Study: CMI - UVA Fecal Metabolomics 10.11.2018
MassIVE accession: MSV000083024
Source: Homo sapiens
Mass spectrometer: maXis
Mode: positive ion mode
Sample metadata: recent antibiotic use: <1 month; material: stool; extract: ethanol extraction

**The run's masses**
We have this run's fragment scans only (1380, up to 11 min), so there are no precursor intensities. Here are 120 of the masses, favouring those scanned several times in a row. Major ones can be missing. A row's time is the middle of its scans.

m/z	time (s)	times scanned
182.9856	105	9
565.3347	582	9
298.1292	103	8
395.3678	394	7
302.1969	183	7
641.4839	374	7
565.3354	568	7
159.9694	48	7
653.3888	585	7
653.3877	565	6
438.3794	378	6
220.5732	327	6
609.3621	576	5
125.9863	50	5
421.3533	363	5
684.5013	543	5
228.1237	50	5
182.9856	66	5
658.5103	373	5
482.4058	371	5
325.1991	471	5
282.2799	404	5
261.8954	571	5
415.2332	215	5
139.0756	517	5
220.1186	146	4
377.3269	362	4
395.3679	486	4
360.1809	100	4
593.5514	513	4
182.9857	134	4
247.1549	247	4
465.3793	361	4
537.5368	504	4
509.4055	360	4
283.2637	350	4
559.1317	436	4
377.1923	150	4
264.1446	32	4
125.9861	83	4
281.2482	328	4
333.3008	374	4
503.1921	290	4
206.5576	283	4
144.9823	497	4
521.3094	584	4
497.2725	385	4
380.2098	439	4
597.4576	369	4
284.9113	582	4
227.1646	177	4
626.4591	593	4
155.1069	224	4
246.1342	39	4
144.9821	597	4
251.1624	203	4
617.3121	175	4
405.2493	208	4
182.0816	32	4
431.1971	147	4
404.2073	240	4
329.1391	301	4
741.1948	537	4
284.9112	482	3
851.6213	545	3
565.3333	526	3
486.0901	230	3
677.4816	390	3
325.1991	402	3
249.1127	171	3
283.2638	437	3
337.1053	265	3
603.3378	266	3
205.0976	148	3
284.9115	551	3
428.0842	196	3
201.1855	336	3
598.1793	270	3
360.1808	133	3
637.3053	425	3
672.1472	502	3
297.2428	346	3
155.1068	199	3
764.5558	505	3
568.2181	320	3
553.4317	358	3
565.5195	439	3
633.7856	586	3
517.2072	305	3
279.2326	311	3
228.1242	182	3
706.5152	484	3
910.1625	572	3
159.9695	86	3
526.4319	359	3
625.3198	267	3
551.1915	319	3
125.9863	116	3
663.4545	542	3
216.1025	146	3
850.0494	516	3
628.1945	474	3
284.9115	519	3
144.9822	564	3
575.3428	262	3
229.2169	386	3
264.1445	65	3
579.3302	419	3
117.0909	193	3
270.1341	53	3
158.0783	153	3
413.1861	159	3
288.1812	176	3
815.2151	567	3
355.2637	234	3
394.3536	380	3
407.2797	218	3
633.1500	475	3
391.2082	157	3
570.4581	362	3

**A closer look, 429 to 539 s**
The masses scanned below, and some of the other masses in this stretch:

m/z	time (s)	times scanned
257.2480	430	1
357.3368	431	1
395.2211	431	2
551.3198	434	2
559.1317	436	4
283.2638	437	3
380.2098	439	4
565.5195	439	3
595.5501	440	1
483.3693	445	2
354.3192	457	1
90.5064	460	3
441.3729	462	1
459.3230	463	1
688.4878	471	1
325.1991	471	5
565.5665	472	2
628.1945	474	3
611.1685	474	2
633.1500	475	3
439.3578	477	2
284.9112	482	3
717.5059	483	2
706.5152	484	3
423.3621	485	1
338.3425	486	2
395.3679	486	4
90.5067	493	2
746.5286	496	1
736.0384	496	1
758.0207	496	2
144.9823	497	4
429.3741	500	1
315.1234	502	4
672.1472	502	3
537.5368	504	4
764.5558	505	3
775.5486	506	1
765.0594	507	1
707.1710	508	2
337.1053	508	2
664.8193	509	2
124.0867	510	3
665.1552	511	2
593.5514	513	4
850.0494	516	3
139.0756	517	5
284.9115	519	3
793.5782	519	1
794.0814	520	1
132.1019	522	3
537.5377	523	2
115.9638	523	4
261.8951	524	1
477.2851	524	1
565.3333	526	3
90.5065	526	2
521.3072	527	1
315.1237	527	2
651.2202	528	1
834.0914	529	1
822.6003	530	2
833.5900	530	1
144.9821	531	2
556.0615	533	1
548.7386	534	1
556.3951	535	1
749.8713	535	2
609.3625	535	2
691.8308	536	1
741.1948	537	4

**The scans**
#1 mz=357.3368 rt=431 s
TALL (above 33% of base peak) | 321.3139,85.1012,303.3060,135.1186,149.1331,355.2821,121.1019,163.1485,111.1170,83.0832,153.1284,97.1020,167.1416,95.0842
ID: Ion C22H45O3+, likely [M+H]+ of C22H44O3; structure open. Estimated probability 0.96. Likely class: Fatty Acyls.
Possible structures for C22H44O3 [M+H]+ (probability): 22-hydroxydocosanoate, O=C(O)CCCCCCCCCCCCCCCCCCCCCO: 31%; 9-hydroxydocosanoic acid, CCCCCCCCCCCCCC(O)CCCCCCCC(=O)O: 3%; not listed: 66%
Assigned peaks: 321.3139 C22H41O+ (loss of 2 H2O); 303.3060 C22H39+ (loss of 3 H2O); 163.1485 C12H19+; 153.1284 C10H17O+; 149.1331 C11H17+; 121.1019 C9H13+; 111.1170 C8H15+; 97.1020 C7H13+; 95.0842 C7H11+; 85.1012 C6H13+

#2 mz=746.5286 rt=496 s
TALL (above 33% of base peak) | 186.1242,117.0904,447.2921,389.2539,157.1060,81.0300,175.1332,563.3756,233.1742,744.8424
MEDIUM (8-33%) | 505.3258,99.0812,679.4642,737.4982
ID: Fragments with one fitting formula: 99.0812 C6H11O+.

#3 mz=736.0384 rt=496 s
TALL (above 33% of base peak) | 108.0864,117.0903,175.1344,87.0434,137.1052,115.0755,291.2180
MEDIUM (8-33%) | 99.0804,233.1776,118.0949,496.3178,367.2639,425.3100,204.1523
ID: Fragments with one fitting formula: 87.0434 C4H7O2+.

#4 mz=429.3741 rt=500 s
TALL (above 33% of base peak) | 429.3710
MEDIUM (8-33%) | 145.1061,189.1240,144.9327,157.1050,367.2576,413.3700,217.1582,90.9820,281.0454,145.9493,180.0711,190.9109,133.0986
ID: Best ion formula, uncertain: C29H49O2+. Much of the strong signal is not assigned to this ion.

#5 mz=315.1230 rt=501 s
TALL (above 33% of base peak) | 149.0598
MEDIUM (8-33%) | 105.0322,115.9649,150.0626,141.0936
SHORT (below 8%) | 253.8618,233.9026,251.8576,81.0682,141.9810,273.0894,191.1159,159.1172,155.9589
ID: Likely Diethylene glycol dibenzoate, O=C(OCCOCCOC(=O)c1ccccc1)c1ccccc1 (C18H18O5, [M+H]+). A better scan would help confirm this. Estimated probability 0.87.
Possible structures for C18H18O5 [M+H]+ (probability): Diethylene glycol dibenzoate, O=C(OCCOCCOC(=O)c1ccccc1)c1ccccc1: 87%; not listed: 13%
Assigned peaks: 149.0598 C9H9O2+ (*CCOC(=O)c1ccccc1); 105.0322 C7H5O+ benzoyl

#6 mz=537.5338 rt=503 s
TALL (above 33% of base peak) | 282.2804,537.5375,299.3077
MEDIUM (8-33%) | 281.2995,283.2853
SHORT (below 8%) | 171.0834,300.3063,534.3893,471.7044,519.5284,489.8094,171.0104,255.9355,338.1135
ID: Ion C34H69N2O2+, likely [M+H]+ of C34H68N2O2; structure open. A better scan would help confirm this. Estimated probability 0.76.
Possible structures for C34H68N2O2 [M+H]+ (probability): N-[2-(hexadecanoylamino)ethyl]hexadecanamide, CCCCCCCCCCCCCCCC(=O)NCCNC(=O)CCCCCCCCCCCCCCC: 28%; 2-hexyl-N-[2-(2-hexyldecanoylamino)ethyl]decanamide, CCCCCCCCC(CCCCCC)C(=O)NCCNC(=O)C(CCCCCC)CCCCCCCC: 3%; not listed: 69%
Assigned peaks: 537.5375 precursor; 519.5284 C34H67N2O+ (loss of H2O); 299.3077 C18H39N2O+; 282.2804 C18H36NO+

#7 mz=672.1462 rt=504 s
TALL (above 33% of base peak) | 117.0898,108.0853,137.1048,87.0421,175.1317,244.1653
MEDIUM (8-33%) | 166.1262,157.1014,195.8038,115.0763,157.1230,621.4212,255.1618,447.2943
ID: Fragments with one fitting formula: 157.1230 C9H17O2+, 157.1014 C12H13+, 115.0763 C6H11O2+.

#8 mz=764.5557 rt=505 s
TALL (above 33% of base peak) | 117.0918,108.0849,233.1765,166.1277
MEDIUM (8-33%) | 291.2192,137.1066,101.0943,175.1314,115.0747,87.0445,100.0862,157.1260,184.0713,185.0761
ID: Best ion formula, uncertain: C44H79NO7P+. A better scan would help confirm this. Estimated probability 0.72.
Assigned peaks: 291.2192 C18H29NO2+•; 233.1765 C15H23NO+•; 175.1314 C9H19O3+; 117.0918 C6H13O2+; 115.0747 C6H11O2+; 87.0445 C4H7O2+

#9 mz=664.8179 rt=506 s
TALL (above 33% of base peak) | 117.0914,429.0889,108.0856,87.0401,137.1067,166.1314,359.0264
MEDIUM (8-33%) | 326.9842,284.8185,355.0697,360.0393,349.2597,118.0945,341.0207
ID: Fragments with one fitting formula: 137.1067 C8H13N2+.

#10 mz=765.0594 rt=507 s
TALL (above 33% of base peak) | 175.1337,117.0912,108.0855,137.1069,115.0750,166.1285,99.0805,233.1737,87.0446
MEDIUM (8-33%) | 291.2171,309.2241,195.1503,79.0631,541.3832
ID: Fragments with one fitting formula: 137.1069 C8H13N2+, 87.0446 C4H7O2+.

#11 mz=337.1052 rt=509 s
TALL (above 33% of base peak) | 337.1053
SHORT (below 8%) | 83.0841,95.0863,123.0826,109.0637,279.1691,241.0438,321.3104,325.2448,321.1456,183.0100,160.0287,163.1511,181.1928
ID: Best ion formula, uncertain: C18H18NaO5+.

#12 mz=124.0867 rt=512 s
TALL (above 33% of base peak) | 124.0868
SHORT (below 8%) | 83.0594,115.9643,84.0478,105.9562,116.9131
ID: Best ion formula, uncertain: C6H10N3+.

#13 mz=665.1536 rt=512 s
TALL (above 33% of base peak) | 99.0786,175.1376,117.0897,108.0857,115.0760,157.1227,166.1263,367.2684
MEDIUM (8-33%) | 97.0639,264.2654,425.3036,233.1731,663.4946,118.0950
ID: Fragments with one fitting formula: 115.0760 C6H11O2+.

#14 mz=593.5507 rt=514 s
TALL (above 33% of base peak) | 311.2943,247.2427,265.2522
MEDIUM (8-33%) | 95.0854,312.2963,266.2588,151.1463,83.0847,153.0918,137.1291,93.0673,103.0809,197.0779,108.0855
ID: Best ion formula, uncertain: C38H73O4+. Estimated probability 0.85. Likely class: Fatty Acyls.
Assigned peaks: 311.2943 C20H39O2+; 265.2522 C18H33O+; 247.2427 C18H31+; 153.0918 C9H13O2+; 95.0854 C7H11+; 83.0847 C6H11+

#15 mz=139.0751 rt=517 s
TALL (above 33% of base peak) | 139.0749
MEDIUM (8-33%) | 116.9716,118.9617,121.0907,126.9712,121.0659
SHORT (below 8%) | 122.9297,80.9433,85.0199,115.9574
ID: Best ion formula, uncertain: C8H11O2+.

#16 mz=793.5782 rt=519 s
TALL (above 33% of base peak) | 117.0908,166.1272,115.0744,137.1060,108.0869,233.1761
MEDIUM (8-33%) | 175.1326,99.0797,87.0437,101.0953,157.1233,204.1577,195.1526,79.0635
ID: Fragments with one fitting formula: 157.1233 C9H17O2+, 87.0437 C4H7O2+.

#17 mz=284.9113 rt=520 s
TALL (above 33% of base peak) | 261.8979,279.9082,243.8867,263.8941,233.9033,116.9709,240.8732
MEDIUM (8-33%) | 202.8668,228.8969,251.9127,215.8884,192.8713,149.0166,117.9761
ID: Likely inorganic or metal-containing ion. A better scan would help confirm this. Estimated probability 0.74.

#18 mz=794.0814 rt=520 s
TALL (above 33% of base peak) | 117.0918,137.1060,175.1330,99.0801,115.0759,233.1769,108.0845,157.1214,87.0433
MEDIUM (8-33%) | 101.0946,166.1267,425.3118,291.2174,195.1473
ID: Fragments with one fitting formula: 117.0918 C6H13O2+, 115.0759 C6H11O2+, 87.0433 C4H7O2+.

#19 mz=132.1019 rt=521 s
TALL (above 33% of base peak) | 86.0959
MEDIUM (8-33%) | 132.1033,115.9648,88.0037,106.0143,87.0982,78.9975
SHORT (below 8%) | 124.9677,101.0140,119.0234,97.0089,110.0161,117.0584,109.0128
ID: Ion C6H14NO2+, likely [M+H]+ of C6H13NO2; structure open. Estimated probability 0.93. Likely class: Carboxylic acids and derivatives. A better scan would help confirm this.
Possible structures for C6H13NO2 [M+H]+ (probability): Leucine, CC(C)CC(N)C(=O)O: 12%; Isoleucine, CCC(C)C(N)C(=O)O: 6%; Norleucine, CCCCC(N)C(=O)O: 4%; not listed: 78%
Assigned peaks: 132.1033 precursor; 86.0959 C5H12N+ (loss of CH2O2)

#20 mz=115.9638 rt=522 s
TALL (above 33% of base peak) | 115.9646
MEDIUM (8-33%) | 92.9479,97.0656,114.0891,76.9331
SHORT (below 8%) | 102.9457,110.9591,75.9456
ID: Likely inorganic or metal-containing ion. Estimated probability 0.80.

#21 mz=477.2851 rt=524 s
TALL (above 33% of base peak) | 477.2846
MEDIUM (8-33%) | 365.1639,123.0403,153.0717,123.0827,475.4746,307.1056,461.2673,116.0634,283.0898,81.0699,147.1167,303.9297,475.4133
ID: Fragments with one fitting formula: 147.1167 C11H15+, 81.0699 C6H9+.

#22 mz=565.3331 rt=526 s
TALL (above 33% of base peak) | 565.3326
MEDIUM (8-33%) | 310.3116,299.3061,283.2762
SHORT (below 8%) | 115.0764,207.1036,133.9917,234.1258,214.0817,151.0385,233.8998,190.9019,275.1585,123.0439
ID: Fragments with one fitting formula: 115.0764 C6H11O2+.

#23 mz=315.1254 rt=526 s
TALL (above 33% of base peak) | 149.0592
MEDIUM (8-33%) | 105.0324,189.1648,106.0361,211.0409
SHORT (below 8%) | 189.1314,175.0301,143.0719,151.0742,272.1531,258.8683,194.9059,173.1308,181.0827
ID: [M+H]+ of C18H18O5; best candidate, uncertain: Diethylene glycol dibenzoate, O=C(OCCOCCOC(=O)c1ccccc1)c1ccccc1. Estimated probability 0.60.
Possible structures for C18H18O5 [M+H]+ (probability): Diethylene glycol dibenzoate, O=C(OCCOCCOC(=O)c1ccccc1)c1ccccc1: 60%; not listed: 40%
Assigned peaks: 151.0742 C9H11O2+ (loss of C9H8O3); 149.0592 C9H9O2+ (loss of C9H10O3); 105.0324 C7H5O+

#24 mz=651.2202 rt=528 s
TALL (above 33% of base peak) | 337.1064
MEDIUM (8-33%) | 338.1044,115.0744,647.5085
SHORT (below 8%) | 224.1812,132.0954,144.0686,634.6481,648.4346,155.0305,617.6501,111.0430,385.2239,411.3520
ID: Best ion formula, uncertain: C36H36NaO10+. A better scan would help confirm this. Estimated probability 0.78.
Assigned peaks: 155.0305 C5H8NaO4+; 115.0744 C6H11O2+; 111.0430 C6H7O2+

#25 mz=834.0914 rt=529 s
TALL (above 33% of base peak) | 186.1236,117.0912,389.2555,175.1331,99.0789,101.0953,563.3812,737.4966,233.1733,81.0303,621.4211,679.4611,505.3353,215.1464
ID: Unknown.

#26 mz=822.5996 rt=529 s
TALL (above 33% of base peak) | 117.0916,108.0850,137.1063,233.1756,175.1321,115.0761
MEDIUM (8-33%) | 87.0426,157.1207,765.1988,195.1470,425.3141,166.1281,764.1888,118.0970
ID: Fragments with one fitting formula: 117.0916 C6H13O2+, 115.0761 C6H11O2+.

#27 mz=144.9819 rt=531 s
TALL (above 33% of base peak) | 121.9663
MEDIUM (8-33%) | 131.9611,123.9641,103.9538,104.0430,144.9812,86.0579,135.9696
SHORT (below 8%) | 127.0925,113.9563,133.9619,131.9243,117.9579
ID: Likely inorganic or metal-containing ion. Estimated probability 0.80.

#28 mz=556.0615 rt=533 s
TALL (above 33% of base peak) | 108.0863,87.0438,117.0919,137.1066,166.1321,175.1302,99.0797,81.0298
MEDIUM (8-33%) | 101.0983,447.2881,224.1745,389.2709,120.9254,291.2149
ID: Best ion formula, uncertain: C22H18Cl2F6N3O3+. A better scan would help confirm this. Estimated probability 0.83.
Possible structures for C22H17Cl2F6N3O3 [M+H]+ (probability): Fluralaner, Cc1cc(C2=NOC(c3cc(Cl)cc(Cl)c3)(C(F)(F)F)C2)ccc1C(=O)NCC(O)=NCC(F)(F)F: 19%; not listed: 81%
Assigned peaks: 175.1302 C10H17F2+; 137.1066 C8H13N2+; 120.9254 Cl2FO2+; 117.0919 C6H13O2+; 99.0797 C6H11O+; 87.0438 C4H7O2+

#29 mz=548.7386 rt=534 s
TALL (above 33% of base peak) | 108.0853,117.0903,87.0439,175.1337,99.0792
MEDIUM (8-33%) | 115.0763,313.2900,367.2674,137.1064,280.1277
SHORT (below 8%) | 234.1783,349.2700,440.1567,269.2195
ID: Fragments with one fitting formula: 115.0763 C6H11O2+, 87.0439 C4H7O2+.

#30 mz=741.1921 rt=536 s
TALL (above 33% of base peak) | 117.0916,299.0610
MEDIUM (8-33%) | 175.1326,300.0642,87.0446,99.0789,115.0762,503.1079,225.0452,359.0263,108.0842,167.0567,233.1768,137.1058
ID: Fragments with one fitting formula: 117.0916 C6H13O2+, 115.0762 C6H11O2+, 87.0446 C4H7O2+.

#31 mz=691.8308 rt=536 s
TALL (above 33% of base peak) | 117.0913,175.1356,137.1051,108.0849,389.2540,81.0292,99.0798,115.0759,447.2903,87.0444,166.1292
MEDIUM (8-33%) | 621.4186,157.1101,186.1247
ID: Fragments with one fitting formula: 115.0759 C6H11O2+, 87.0444 C4H7O2+.

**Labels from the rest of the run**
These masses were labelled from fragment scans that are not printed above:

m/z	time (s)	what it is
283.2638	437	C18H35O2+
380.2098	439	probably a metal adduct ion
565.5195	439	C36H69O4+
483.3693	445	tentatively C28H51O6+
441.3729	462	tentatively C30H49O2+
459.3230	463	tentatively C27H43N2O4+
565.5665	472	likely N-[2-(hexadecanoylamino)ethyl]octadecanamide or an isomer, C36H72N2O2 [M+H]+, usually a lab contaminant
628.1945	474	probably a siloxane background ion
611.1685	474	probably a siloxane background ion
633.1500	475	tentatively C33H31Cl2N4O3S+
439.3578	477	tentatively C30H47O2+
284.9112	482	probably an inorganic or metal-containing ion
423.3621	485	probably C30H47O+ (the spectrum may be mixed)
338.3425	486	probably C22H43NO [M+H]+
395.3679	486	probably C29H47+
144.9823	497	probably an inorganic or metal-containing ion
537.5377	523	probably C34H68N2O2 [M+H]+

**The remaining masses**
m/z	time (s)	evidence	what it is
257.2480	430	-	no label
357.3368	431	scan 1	probably C22H44O3 [M+H]+
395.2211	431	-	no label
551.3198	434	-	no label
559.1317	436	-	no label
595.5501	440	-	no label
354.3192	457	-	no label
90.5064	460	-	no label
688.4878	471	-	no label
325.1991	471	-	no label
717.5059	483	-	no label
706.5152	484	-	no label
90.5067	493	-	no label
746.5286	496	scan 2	no label
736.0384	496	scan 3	no label
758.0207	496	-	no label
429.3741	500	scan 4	tentatively C29H49O2+ (the spectrum may be mixed)
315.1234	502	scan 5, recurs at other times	likely Diethylene glycol dibenzoate, C18H18O5 [M+H]+, usually a lab contaminant (perhaps background, or a peak's tail)
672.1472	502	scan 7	no label
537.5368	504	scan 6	probably C34H68N2O2 [M+H]+
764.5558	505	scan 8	tentatively C44H79NO7P+
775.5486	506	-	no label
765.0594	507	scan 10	no label
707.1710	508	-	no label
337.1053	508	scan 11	tentatively C18H18NaO5+
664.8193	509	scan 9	no label
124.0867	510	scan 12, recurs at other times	tentatively C6H10N3+ (perhaps background, or a peak's tail)
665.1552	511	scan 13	no label
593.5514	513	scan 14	tentatively C38H73O4+
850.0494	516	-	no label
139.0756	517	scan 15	tentatively C8H11O2+
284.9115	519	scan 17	probably an inorganic or metal-containing ion
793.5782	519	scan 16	no label
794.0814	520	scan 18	no label
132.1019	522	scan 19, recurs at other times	probably C6H13NO2 [M+H]+ (perhaps background, or a peak's tail)
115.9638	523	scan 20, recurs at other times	probably an inorganic or metal-containing ion (perhaps background, or a peak's tail)
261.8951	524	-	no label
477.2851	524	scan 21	no label
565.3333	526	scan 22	no label
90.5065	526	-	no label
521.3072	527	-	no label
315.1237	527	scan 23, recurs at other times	tentatively Diethylene glycol dibenzoate, C18H18O5 [M+H]+, usually a lab contaminant (perhaps background, or a peak's tail)
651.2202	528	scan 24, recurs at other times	tentatively C36H36NaO10+ (perhaps background, or a peak's tail)
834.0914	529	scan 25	no label
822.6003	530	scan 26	no label
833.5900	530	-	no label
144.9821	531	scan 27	probably an inorganic or metal-containing ion
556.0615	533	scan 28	tentatively C22H18Cl2F6N3O3+
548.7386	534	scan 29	no label
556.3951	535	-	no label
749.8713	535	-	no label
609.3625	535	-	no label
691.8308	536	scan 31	no label
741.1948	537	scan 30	no label